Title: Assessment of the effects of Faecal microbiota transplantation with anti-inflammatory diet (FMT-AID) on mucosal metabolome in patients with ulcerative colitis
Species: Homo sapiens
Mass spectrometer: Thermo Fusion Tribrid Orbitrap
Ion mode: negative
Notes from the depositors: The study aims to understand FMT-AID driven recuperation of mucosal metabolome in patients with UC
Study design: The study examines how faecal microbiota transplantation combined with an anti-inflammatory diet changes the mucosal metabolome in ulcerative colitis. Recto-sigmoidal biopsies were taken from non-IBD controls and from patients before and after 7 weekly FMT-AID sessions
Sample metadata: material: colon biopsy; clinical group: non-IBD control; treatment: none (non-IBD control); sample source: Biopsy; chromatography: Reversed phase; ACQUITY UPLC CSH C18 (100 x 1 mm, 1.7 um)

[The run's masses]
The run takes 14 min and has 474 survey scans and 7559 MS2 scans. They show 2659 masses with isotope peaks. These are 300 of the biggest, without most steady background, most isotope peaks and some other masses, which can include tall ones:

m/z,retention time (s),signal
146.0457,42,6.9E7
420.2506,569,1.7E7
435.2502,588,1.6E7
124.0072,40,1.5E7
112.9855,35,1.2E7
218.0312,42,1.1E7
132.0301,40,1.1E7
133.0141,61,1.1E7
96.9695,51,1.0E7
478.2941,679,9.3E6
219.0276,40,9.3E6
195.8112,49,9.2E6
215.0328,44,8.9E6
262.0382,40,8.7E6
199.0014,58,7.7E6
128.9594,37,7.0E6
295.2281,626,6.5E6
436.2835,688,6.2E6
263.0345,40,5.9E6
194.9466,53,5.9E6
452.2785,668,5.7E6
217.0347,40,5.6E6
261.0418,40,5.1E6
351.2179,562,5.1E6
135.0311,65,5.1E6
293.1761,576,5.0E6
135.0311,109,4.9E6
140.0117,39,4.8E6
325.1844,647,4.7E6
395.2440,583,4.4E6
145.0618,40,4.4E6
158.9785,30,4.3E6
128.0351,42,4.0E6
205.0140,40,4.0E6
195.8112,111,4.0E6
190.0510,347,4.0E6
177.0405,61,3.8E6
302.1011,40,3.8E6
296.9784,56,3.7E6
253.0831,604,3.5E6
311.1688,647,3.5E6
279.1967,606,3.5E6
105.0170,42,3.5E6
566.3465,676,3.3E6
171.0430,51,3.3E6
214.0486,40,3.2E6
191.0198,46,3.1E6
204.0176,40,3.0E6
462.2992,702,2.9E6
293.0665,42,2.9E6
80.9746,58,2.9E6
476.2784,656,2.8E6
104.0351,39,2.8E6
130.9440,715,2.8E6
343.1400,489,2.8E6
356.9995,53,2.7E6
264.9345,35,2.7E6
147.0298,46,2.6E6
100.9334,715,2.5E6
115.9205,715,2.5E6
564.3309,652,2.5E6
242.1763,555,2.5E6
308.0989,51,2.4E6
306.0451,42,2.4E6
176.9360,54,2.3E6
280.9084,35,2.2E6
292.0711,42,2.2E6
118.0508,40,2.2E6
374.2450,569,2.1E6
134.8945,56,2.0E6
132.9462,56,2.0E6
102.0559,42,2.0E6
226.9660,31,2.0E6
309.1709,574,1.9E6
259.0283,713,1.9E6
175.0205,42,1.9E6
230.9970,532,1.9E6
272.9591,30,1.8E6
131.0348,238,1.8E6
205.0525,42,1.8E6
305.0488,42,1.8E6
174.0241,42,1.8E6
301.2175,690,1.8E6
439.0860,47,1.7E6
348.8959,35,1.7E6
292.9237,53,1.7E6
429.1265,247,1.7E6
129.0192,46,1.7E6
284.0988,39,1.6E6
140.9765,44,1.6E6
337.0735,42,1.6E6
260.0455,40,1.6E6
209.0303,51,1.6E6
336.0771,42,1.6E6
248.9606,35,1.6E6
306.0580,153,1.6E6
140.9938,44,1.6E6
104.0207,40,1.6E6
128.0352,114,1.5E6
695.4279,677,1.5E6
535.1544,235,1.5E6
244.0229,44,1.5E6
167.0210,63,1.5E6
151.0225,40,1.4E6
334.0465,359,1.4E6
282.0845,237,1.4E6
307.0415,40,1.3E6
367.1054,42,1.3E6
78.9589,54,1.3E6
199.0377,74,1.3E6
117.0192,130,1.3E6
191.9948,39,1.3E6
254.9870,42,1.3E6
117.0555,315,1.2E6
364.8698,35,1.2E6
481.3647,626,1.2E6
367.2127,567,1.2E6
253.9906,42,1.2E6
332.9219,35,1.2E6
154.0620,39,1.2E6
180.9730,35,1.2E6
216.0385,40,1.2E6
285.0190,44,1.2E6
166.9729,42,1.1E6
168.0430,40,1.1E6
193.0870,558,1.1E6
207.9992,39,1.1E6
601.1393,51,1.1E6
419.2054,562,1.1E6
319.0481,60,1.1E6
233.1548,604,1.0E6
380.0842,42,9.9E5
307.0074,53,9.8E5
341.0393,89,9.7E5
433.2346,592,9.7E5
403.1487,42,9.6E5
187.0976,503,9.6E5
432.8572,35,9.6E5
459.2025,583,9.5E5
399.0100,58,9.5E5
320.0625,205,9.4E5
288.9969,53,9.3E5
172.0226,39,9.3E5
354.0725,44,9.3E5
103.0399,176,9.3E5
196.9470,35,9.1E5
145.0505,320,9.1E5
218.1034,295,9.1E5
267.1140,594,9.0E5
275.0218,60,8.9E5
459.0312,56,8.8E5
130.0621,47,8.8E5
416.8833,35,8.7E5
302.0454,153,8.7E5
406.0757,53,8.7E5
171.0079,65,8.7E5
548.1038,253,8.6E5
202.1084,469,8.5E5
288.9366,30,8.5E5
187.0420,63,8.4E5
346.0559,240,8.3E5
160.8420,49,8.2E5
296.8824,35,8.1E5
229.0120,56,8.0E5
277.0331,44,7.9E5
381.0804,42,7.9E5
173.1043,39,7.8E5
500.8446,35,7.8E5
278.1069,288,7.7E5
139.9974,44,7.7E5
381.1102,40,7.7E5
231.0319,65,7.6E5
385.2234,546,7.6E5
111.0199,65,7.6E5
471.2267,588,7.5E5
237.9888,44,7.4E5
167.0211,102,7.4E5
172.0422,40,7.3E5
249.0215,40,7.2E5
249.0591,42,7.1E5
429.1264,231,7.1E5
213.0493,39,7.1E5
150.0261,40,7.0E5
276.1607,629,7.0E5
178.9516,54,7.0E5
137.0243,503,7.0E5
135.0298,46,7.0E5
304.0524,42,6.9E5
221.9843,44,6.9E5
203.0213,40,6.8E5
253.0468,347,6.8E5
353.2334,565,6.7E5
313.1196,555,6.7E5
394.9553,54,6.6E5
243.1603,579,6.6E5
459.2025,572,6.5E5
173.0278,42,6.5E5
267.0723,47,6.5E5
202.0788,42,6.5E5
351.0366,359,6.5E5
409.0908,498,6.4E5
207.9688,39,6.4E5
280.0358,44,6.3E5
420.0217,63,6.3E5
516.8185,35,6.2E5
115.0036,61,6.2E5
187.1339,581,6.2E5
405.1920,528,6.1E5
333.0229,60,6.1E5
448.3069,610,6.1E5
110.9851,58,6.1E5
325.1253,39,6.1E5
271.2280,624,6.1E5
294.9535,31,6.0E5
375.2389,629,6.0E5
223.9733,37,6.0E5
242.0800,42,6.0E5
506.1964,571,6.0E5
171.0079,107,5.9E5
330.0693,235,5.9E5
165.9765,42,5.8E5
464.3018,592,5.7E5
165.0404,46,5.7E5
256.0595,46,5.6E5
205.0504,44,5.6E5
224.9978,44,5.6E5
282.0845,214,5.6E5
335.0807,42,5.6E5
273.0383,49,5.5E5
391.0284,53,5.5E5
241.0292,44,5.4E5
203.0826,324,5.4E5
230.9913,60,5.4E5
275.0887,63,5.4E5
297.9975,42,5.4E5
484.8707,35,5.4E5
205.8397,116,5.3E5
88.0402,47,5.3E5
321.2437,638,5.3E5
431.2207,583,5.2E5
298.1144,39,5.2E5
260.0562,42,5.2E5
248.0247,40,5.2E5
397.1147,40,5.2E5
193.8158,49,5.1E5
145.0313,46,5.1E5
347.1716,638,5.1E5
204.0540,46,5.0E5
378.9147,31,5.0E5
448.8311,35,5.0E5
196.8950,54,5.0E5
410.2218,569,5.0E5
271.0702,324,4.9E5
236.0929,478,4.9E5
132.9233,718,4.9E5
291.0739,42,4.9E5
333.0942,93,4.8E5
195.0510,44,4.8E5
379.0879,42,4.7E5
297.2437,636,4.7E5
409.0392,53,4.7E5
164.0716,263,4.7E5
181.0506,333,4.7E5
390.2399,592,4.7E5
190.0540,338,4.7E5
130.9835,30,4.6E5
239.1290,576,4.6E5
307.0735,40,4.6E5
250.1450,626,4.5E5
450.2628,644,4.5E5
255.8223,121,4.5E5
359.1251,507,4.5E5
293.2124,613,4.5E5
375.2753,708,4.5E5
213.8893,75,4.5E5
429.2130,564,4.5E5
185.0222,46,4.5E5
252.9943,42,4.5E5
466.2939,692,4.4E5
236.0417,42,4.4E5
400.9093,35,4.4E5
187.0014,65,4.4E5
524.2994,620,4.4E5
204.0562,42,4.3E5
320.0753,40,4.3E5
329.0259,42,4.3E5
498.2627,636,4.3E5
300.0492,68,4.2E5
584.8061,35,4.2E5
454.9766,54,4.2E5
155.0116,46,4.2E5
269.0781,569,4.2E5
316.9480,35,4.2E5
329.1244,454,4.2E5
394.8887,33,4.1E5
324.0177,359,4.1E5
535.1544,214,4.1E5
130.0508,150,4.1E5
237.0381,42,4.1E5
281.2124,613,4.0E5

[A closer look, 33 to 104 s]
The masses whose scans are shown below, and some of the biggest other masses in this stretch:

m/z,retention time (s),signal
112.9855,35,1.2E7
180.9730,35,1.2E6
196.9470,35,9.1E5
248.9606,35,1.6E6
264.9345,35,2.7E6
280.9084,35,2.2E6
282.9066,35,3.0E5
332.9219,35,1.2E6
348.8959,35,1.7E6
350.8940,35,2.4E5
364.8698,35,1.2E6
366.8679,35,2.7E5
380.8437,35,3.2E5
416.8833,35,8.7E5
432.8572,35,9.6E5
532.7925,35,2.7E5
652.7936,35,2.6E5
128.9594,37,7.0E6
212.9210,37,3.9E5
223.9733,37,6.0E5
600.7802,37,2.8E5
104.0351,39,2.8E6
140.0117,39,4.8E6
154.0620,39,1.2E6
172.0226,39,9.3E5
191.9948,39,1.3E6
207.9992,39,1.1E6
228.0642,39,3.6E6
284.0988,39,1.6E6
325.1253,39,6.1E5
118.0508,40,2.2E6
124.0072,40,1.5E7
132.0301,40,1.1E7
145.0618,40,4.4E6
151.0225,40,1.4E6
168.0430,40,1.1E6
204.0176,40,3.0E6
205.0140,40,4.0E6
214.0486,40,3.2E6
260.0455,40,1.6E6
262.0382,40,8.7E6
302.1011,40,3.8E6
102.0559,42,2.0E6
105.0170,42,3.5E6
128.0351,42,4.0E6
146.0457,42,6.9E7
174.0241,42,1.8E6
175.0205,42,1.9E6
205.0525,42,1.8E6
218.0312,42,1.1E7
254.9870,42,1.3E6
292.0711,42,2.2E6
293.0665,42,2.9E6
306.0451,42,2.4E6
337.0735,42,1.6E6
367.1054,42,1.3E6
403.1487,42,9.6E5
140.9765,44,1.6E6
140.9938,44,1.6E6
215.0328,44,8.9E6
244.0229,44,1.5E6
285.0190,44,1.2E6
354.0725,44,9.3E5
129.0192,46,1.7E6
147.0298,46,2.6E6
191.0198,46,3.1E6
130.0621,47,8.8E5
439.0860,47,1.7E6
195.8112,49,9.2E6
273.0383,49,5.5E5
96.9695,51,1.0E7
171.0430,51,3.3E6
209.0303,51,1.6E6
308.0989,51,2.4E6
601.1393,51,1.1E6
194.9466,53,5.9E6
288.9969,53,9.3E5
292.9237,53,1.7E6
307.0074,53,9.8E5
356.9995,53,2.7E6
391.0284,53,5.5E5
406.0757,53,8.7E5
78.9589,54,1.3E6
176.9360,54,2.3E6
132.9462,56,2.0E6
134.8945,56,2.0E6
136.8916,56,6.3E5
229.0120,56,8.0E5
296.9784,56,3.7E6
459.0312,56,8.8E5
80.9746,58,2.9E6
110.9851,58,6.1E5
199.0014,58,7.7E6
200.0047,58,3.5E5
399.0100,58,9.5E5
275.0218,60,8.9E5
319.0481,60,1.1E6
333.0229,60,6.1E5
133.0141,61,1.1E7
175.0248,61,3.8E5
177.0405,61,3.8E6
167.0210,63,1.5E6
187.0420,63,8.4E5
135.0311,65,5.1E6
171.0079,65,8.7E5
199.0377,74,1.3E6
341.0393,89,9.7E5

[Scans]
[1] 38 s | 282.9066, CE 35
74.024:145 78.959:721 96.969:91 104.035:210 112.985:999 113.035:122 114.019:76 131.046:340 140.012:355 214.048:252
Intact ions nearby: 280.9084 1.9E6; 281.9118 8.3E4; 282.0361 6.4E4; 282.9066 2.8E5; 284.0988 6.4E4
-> Unassigned.

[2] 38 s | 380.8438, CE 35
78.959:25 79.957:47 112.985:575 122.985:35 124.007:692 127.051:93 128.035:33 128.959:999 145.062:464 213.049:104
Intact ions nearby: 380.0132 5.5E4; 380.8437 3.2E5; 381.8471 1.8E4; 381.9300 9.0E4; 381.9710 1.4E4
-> No confident match or formula.

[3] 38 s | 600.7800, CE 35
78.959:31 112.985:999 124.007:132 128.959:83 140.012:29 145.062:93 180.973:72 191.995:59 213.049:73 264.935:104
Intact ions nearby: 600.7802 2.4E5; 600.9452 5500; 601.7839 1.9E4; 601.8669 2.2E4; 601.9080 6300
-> Likely inorganic or metal-containing ion. Estimated probability 0.80.

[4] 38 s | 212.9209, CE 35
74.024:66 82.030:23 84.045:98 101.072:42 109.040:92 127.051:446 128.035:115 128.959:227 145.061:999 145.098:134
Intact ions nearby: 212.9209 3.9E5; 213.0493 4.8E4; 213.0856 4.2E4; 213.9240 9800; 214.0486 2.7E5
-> Not annotated.

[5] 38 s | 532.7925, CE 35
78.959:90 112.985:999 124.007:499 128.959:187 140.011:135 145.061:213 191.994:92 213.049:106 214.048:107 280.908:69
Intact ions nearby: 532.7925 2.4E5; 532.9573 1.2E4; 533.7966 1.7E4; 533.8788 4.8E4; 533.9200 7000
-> Likely inorganic or metal-containing ion. A better scan would help confirm this. Estimated probability 0.78.

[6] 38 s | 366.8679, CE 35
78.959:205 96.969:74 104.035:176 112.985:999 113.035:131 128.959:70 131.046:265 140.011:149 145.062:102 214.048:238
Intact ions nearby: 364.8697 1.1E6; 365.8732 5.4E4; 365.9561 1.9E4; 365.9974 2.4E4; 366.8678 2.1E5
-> No annotation.

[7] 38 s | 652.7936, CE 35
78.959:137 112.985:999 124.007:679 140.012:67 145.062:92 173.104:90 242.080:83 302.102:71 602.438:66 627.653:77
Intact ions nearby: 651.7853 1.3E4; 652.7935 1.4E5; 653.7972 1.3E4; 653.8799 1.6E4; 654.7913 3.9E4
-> Likely inorganic or metal-containing ion. A better scan would help confirm this. Estimated probability 0.78.

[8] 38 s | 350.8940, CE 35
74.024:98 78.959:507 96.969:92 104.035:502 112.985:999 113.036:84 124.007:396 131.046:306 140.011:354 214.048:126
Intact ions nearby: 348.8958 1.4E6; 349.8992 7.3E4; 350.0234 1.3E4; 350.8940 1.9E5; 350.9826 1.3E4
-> Not annotated.

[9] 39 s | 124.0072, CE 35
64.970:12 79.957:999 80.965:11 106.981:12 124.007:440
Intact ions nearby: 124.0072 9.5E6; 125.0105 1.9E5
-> Taurine, NCCS(=O)(=O)O; C2H7NO3S, [M-H]-. No standard was run. Estimated probability 0.97. Class: Organic sulfonic acids and derivatives.
Ranked candidates for C2H7NO3S [M-H]-: Taurine, NCCS(=O)(=O)O, p=0.97; not listed, p=0.03

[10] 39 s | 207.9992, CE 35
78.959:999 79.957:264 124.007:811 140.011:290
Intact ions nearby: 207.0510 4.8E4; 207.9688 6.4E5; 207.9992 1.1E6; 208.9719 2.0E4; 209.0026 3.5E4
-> Likely Ethanolamine phosphate, NCCOP(=O)(O)O (C2H8NO4P, [M-H+HCOONa]-). Another ion of the same compound would help confirm this. Estimated probability 0.79.
Peaks: 78.959: O3P- metaphosphate; 140.011: C2H7NO4P- phosphoethanolamine

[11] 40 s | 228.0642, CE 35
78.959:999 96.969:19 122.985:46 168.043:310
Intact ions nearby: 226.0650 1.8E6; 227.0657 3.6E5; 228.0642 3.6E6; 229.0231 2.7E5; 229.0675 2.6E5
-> Likely Phosphocholine, C[N+](C)(C)CCOP(=O)([O-])O (C5H14NO4P, [M+HCOO]-). Estimated probability 0.88.
Ranked candidates: Phosphocholine, C[N+](C)(C)CCOP(=O)([O-])O as [M+HCOO]-, p=0.88; Demanyl phosphate, CN(C)CCOP(=O)(O)O as [M+CH3COO]-, p=0.03; not listed, p=0.09
Peaks: 78.959: O3P- metaphosphate; 122.985: C2H4O4P-; 168.043: C4H11NO4P- (*[N+](C)(C)CCOP(=O)([O-])O)

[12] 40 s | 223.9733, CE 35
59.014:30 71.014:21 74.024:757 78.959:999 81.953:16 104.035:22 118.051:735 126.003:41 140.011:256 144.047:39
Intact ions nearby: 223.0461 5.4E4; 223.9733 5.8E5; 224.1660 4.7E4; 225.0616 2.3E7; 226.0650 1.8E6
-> Likely inorganic or metal-containing ion. A better scan would help confirm this. Estimated probability 0.78.

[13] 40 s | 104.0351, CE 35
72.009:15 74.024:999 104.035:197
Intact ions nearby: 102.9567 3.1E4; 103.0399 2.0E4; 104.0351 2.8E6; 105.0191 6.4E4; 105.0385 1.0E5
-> SERINE, NC(CO)C(=O)O; C3H7NO3, [M-H]-. No standard was run. Estimated probability 0.91. Class: Carboxylic acids and derivatives.
Ranked candidates for C3H7NO3 [M-H]-: SERINE, NC(CO)C(=O)O, p=0.91; not listed, p=0.09
Peaks: 74.024: C2H4NO2- glycinate; 104.035: C3H6NO3- (precursor)

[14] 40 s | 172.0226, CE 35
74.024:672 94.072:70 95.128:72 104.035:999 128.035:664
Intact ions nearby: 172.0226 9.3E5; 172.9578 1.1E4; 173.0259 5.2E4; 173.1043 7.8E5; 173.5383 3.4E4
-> Elutes with scan 13, and the two masses fit one molecule, C3H7NO3, as [M-H]- there and [M-H+HCOONa]- here. Tentatively SERINE, NC(CO)C(=O)O (C3H7NO3, [M-H+HCOONa]-). Another ion of the same compound would help confirm this. Estimated probability 0.62.
Peaks: 74.024: C2H4NO2- (C2H3NaO3 lost); 104.035: C3H6NO3- (CHNaO2 lost)

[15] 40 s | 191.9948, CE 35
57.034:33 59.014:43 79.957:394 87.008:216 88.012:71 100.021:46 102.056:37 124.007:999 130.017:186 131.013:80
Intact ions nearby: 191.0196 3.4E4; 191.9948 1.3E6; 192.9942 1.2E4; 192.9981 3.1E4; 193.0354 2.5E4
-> Appears at about the same time as scan 9, and the two masses fit one molecule, C2H7NO3S, as [M-H]- there and [M-H+HCOONa]- here. Likely Taurine, NCCS(=O)(=O)O (C2H7NO3S, [M-H+HCOONa]-). Another ion of the same compound would help confirm this. Estimated probability 0.75.
Peaks: 59.014: C2H3O2-; 87.008: C3H3O3-; 124.007: C2H6NO3S- taurine

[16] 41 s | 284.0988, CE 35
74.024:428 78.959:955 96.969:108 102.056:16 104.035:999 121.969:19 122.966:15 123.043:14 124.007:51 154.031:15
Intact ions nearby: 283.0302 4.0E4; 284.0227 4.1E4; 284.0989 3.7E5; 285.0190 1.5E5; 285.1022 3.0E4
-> Best ion formula, uncertain: C9H18NO9-. Estimated probability 0.60.
Ranked candidates for C9H19NO9 [M-H]-: NC(CO)C(=O)OC(O)C(O)C(O)C(O)C(O)CO (in silico), p=0.15; not listed, p=0.85
Peaks: 74.024: C2H4NO2-; 104.035: C3H6NO3-

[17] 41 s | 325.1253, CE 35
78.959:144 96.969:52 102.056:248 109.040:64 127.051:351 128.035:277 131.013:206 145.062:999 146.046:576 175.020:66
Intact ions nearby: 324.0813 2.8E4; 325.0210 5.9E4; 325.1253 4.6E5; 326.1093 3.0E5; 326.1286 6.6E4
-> Neutral losses: C6H12O6 to 145.062.

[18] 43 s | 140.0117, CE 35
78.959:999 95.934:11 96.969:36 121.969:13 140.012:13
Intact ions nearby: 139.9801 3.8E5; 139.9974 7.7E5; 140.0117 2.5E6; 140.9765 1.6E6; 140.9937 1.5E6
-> Comes out with scan 10, and together they fit one molecule, C2H8NO4P, as [M-H+HCOONa]- there and [M-H]- here. That would make the ion C2H7NO4P-.
Peaks: 78.959: O3P- (C2H7NO lost); 140.012: C2H7NO4P- (precursor)

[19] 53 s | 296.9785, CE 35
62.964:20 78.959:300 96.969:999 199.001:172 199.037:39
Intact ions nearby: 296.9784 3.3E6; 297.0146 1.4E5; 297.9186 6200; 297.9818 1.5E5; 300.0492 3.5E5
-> Ion C4H11O11P2-, likely [M-H]- of C4H12O11P2; structure open. Estimated probability 0.98.
Ranked candidates for C4H12O11P2 [M-H]-: O=P(O)(O)OCC(O)C(O)C(O)OP(=O)(O)O (in silico), p=0.14; O=P(O)(O)OP(=O)(O)OC(O)C(O)C(O)CO, p=0.11; O=P(O)(O)OCC(O)C(COP(=O)(O)O)OO (in silico), p=0.03; not listed, p=0.72
Peaks: 78.959: O3P-; 96.969: H2O4P-; 199.001: C4H8O7P- (H3PO4 lost)

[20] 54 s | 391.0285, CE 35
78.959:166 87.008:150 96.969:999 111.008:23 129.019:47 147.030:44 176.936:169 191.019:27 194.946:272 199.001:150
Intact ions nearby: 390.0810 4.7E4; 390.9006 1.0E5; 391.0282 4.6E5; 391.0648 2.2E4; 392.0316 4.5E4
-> Best ion formula, uncertain: C10H16O14P-. Estimated probability 0.51.
Peaks: 78.959: O3P-; 87.008: C3H3O3-; 96.969: H2O4P-; 129.019: C5H5O4-; 147.030: C5H7O5-; 199.001: C4H8O7P-

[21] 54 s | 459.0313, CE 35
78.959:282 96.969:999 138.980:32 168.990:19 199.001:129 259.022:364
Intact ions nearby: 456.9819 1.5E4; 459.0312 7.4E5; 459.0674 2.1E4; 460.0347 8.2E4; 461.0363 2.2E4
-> Ion formula C10H21O16P2-; adduct and structure open. Estimated probability 0.94.
Peaks: 78.959: O3P-; 96.969: H2O4P-; 199.001: C4H8O7P-; 259.022: C6H12O9P-

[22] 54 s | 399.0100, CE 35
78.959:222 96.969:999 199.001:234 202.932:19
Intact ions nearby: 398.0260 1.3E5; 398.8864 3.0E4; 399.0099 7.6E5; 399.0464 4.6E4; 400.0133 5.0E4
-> Ion formula C8H17O14P2-; adduct and structure open. Estimated probability 0.98.
Peaks: 78.959: O3P-; 96.969: H2O4P-; 199.001: C4H8O7P-

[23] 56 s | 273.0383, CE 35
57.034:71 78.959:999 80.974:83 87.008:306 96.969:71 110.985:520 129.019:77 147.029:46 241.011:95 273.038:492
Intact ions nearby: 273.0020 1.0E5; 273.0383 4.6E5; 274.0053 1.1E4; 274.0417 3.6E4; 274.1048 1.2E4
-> Ion C7H14O9P-, likely [M-H]- of C7H15O9P; structure open. Estimated probability 1.00.
Ranked candidates for C7H15O9P [M-H]-: COP(=O)(O)OC1C(O)C(O)C(O)C(O)C1O, p=0.41; COP(=O)(O)OCC1OC(O)C(O)C(O)C1O, p=0.12; COP(=O)(O)OC1OC(CO)C(O)C(O)C1O, p=0.07; COC1OC(COP(=O)(O)O)C(O)C(O)C1O, p=0.04; not listed, p=0.36
Peaks: 57.034: C3H5O-; 78.959: O3P-; 80.974: H2O3P-; 87.008: C3H3O3-; 96.969: H2O4P-; 110.985: CH4O4P-; 129.019: C5H5O4-; 147.029: C5H7O5-; 241.011: C6H10O8P- (CH4O lost); 273.038: C7H14O9P- (precursor)

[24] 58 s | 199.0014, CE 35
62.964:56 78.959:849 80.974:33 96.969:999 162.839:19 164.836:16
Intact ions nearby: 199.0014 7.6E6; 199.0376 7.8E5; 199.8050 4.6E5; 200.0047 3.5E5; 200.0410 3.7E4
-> Ion formula C4H8O7P-; adduct and structure open. Estimated probability 1.00.
Peaks: 78.959: O3P-; 96.969: H2O4P-

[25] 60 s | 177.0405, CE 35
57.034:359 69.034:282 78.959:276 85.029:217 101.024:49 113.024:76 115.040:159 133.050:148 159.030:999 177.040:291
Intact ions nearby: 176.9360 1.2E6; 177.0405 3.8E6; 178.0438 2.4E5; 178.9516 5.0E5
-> Ion formula C6H9O6-; adduct and structure open. Estimated probability 1.00.
Peaks: 57.034: C3H5O-; 69.034: C4H5O-; 85.029: C4H5O2- (C2H4O4 lost); 101.024: C4H5O3- (C2H4O3 lost); 113.024: C5H5O3- (CH2O2 + H2O lost); 115.040: C5H7O3- (CH2O3 lost); 133.050: C5H9O4- (CO2 lost); 159.030: C6H7O5- (H2O lost); 177.040: C6H9O6- (precursor)

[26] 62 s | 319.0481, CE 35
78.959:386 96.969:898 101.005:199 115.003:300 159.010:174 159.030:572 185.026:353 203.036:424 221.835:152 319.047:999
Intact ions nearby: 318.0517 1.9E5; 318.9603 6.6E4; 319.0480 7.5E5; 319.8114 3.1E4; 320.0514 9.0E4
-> Unassigned.

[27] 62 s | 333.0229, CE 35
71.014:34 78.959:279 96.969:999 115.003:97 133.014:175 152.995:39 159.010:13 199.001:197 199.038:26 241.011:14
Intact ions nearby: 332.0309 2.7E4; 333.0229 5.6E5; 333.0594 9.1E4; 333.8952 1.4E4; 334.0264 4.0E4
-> Ion C8H14O12P-, likely [M-H]- of C8H15O12P; structure open. Estimated probability 0.92. Class: Organooxygen compounds.
Peaks: 78.959: O3P-; 96.969: H2O4P-; 115.003: C4H3O4-; 133.014: C4H5O5-; 199.001: C4H8O7P-

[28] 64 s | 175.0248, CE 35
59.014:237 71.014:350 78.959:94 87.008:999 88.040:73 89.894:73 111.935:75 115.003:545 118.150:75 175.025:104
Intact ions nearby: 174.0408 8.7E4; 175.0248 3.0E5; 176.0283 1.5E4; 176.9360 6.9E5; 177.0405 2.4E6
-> Ion formula C6H7O6-; adduct and structure open. Estimated probability 1.00. Class: Dihydrofurans.
Peaks: 59.014: C2H3O2-; 71.014: C3H3O2-; 87.008: C3H3O3- (C3H4O3 lost); 115.003: C4H3O4- (C2H4O2 lost); 175.025: C6H7O6- (precursor)

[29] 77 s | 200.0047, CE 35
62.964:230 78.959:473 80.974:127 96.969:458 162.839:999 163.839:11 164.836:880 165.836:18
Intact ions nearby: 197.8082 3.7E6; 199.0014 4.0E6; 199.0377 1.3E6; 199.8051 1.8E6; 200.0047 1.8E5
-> Ion formula C4H8O7P-; adduct and structure open. The selected precursor is its M+1 isotope peak. The spectrum may be mixed.

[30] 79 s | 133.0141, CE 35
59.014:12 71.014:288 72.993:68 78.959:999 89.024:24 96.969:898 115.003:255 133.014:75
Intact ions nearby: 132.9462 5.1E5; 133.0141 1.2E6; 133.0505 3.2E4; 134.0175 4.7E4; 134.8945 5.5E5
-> Ion formula C4H5O5-; adduct and structure open. Some main peaks are unassigned, so the spectrum may be mixed.

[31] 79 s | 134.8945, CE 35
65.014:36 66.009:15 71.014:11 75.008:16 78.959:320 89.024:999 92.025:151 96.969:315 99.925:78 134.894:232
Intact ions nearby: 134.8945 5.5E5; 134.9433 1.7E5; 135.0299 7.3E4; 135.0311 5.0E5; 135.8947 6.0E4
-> Likely inorganic or metal-containing ion. A better scan would help confirm this. Estimated probability 0.78. The spectrum may be mixed.

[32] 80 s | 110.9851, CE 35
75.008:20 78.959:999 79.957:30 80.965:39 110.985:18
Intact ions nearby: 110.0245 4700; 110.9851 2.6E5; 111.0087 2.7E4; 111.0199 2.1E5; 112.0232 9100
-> Likely Methyl dihydrogen phosphate, COP(=O)(O)O (CH5O4P, [M-H]-). Estimated probability 0.81. The spectrum may be mixed.
Ranked candidates for CH5O4P [M-H]-: Methyl dihydrogen phosphate, COP(=O)(O)O, p=0.81; not listed, p=0.19
Peaks: 78.959: O3P- metaphosphate; 110.985: CH4O4P- (precursor)

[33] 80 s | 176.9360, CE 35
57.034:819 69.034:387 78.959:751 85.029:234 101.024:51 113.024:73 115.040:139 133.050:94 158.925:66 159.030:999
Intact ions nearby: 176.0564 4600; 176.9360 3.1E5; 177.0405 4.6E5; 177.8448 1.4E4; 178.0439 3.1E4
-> Likely inorganic or metal-containing ion. A better scan would help confirm this. Estimated probability 0.78. The spectrum may be mixed.

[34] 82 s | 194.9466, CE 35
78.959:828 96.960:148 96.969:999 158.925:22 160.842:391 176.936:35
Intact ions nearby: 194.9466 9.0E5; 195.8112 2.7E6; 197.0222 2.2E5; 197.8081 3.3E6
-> Likely inorganic or metal-containing ion. Estimated probability 0.80.

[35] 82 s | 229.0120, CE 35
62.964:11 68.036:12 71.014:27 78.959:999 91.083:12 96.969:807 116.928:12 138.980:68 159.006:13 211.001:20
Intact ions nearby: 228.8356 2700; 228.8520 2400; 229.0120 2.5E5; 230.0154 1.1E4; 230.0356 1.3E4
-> Tentatively Ribose-5-phosphate, O=CC(O)C(O)C(O)COP(=O)(O)O (C5H11O8P, [M-H]-). Estimated probability 0.59.
Ranked candidates for C5H11O8P [M-H]-: Ribose-5-phosphate, O=CC(O)C(O)C(O)COP(=O)(O)O, p=0.59; Ribose 5-phosphate, O=P(O)(O)OCC1OC(O)C(O)C1O, p=0.08; not listed, p=0.33
Peaks: 78.959: O3P-; 96.969: H2O4P-; 138.980: C2H4O5P- (C3H6O3 lost)

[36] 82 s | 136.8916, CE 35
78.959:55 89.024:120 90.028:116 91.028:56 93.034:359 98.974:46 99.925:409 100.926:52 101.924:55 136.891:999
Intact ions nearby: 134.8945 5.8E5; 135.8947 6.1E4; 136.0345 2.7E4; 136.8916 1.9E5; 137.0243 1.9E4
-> Likely inorganic or metal-containing ion. Estimated probability 0.80.

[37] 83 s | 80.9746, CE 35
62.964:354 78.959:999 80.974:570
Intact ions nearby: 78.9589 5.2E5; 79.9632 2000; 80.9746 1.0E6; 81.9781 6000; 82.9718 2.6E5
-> Ion formula H2O3P-; adduct and structure open. Possibly formed in the source.

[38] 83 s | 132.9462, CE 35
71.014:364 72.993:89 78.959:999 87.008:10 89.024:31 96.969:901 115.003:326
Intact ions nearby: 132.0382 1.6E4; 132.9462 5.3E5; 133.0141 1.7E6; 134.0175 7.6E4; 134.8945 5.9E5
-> Likely inorganic or metal-containing ion. Estimated probability 0.80. The spectrum may be mixed.

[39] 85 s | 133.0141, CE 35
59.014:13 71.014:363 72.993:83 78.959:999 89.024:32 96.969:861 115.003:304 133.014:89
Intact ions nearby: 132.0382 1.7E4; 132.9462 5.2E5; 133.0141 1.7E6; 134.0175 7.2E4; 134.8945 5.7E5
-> Ion formula C4H5O5-; adduct and structure open. Some main peaks are unassigned, so the spectrum may be mixed.

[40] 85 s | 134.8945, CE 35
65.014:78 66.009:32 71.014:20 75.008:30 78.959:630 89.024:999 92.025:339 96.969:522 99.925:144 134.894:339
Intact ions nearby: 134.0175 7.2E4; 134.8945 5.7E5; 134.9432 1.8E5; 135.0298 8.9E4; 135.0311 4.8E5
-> Likely inorganic or metal-containing ion. A better scan would help confirm this. Estimated probability 0.78. The spectrum may be mixed.

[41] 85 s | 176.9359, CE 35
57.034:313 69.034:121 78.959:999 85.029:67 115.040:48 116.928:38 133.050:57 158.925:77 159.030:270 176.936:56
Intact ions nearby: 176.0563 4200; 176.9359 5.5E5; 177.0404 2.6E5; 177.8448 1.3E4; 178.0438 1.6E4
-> Likely inorganic or metal-containing ion. A better scan would help confirm this. Estimated probability 0.78.

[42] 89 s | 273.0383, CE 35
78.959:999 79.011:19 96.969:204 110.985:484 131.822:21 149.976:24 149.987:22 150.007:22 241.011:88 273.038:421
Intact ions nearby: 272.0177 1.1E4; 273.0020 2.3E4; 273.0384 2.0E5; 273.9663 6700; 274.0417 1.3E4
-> Ion C7H14O9P-, likely [M-H]- of C7H15O9P; structure open. Estimated probability 0.97.
Ranked candidates for C7H15O9P [M-H]-: COP(=O)(O)OC1C(O)C(O)C(O)C(O)C1O, p=0.47; COP(=O)(O)OC1OC(CO)C(O)C(O)C1O, p=0.13; COP(=O)(O)OCC1OC(O)C(O)C(O)C1O, p=0.04; not listed, p=0.36
Peaks: 78.959: O3P-; 96.969: H2O4P-; 110.985: CH4O4P-; 241.011: C6H10O8P- (CH4O lost); 273.038: C7H14O9P- (precursor)

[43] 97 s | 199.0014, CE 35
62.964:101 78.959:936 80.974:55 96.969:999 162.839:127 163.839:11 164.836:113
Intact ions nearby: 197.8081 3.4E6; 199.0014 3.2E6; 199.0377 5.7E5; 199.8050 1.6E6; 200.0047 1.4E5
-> Ion formula C4H8O7P-; adduct and structure open. Estimated probability 1.00.
Peaks: 78.959: O3P-; 80.974: H2O3P-; 96.969: H2O4P-

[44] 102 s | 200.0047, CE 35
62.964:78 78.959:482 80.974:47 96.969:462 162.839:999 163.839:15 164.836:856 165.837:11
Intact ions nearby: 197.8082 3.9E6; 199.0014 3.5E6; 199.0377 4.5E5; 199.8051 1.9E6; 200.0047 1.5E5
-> Ion formula C4H8O7P-; adduct and structure open. The selected precursor is its M+1 isotope peak. The spectrum may be mixed.

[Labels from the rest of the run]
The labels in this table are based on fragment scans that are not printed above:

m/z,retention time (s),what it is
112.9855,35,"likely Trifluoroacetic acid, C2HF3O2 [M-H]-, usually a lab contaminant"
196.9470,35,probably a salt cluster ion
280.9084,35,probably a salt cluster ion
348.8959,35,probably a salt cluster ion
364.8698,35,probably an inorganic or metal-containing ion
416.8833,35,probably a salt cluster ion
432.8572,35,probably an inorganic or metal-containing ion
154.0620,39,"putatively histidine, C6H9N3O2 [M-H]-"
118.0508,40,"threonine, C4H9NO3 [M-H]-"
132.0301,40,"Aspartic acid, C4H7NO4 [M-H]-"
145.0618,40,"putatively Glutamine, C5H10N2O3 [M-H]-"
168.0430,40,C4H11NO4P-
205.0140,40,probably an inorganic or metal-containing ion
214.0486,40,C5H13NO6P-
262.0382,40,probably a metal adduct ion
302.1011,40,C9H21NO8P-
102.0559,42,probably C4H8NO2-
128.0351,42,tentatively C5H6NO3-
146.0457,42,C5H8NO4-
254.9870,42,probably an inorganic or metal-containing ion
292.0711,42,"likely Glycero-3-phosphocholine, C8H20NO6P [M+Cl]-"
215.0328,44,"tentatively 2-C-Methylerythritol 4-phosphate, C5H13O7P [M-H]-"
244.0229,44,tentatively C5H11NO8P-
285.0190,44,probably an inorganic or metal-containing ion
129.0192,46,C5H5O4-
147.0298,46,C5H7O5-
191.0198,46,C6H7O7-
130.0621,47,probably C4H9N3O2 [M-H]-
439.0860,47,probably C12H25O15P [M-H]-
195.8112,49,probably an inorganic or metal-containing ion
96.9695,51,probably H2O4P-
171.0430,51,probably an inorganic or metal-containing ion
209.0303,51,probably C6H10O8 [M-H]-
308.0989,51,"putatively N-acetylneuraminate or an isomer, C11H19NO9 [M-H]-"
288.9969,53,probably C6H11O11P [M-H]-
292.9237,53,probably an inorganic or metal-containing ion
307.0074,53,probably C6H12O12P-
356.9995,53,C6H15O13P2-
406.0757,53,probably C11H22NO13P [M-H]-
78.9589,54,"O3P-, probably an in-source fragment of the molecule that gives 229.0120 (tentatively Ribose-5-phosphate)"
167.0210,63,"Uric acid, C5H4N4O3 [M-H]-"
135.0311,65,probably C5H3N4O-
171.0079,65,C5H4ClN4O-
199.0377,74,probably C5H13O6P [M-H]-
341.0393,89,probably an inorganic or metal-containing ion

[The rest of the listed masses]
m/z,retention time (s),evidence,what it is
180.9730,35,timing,"probably [M-H+HCOONa]- of the molecule that gives 112.9855 (likely Trifluoroacetic acid), usually a lab contaminant"
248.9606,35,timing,"probably [2M+Na-2H]- of the molecule that gives 112.9855 (likely Trifluoroacetic acid), usually a lab contaminant"
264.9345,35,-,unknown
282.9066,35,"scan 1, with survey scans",probably an isotope peak of 280.9084
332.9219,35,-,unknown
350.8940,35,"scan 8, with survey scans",probably an isotope peak of 348.8959
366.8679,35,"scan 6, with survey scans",probably an isotope peak of 364.8698
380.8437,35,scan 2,unknown
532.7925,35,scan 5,probably an inorganic or metal-containing ion
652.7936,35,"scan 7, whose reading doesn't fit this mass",unknown
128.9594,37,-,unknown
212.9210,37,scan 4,unknown
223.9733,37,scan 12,probably an inorganic or metal-containing ion
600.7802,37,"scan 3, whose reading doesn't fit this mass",unknown
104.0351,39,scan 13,"SERINE, C3H7NO3 [M-H]-"
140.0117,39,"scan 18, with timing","C2H7NO4P-, though it may just be [M+Cl]- of the molecule that gives 104.0351 (SERINE)"
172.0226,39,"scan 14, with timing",probably [M-H+HCOONa]- of the molecule that gives 104.0351 (SERINE)
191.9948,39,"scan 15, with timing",probably [M-H+HCOONa]- of the molecule that gives 124.0072 (Taurine)
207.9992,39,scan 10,"likely Ethanolamine phosphate, C2H8NO4P [M-H+HCOONa]-"
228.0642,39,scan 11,"likely Phosphocholine, C5H14NO4P [M+HCOO]-"
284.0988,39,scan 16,tentatively C9H18NO9-
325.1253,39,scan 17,unknown
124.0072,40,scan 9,"Taurine, C2H7NO3S [M-H]-"
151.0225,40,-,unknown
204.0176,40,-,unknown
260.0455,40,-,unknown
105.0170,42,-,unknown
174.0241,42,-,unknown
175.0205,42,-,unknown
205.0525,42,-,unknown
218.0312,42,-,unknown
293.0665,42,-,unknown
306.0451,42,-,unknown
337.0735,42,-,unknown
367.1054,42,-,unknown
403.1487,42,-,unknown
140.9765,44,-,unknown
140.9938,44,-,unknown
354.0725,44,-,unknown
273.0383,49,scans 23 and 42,probably C7H15O9P [M-H]-
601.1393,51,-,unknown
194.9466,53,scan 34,probably an inorganic or metal-containing ion
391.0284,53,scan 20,tentatively C10H16O14P-
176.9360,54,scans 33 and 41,probably an inorganic or metal-containing ion
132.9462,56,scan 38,probably an inorganic or metal-containing ion
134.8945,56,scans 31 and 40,probably an inorganic or metal-containing ion
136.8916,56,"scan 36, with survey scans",probably an isotope peak of 134.8945
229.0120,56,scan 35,"tentatively Ribose-5-phosphate, C5H11O8P [M-H]-"
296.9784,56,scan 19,probably C4H12O11P2 [M-H]-
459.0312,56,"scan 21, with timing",probably [2M-H]- of the molecule that gives 229.0120 (tentatively Ribose-5-phosphate)
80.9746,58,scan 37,probably H2O3P-
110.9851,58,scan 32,"likely Methyl dihydrogen phosphate, CH5O4P [M-H]- (the spectrum may be mixed)"
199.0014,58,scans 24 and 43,C4H8O7P-
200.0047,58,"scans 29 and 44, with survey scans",probably an isotope peak of 199.0014
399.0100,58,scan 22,C8H17O14P2-
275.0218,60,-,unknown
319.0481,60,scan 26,unknown
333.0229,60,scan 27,probably C8H15O12P [M-H]-
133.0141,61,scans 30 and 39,probably C4H5O5- (the spectrum may be mixed)
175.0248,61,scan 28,C6H7O6-
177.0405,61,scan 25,C6H9O6-
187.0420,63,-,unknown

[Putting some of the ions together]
- At 35 s, 3 masses probably come from one molecule, likely Trifluoroacetic acid (C2HF3O2), usually a lab contaminant: 112.9855 [M-H]-, 180.9730 [M-H+HCOONa]- and 248.9606 [2M+Na-2H]-.
- At 39 s, 2 masses probably come from one molecule, SERINE (C3H7NO3): 104.0351 [M-H]- and 172.0226 [M-H+HCOONa]-.
- At 40 s, 2 masses probably come from one molecule, Taurine (C2H7NO3S): 124.0072 [M-H]- and 191.9948 [M-H+HCOONa]-.
- At 56 s, 3 masses probably come from one molecule, tentatively Ribose-5-phosphate (C5H11O8P): 229.0120 [M-H]-, 459.0312 [2M-H]- and 78.9589 fragment.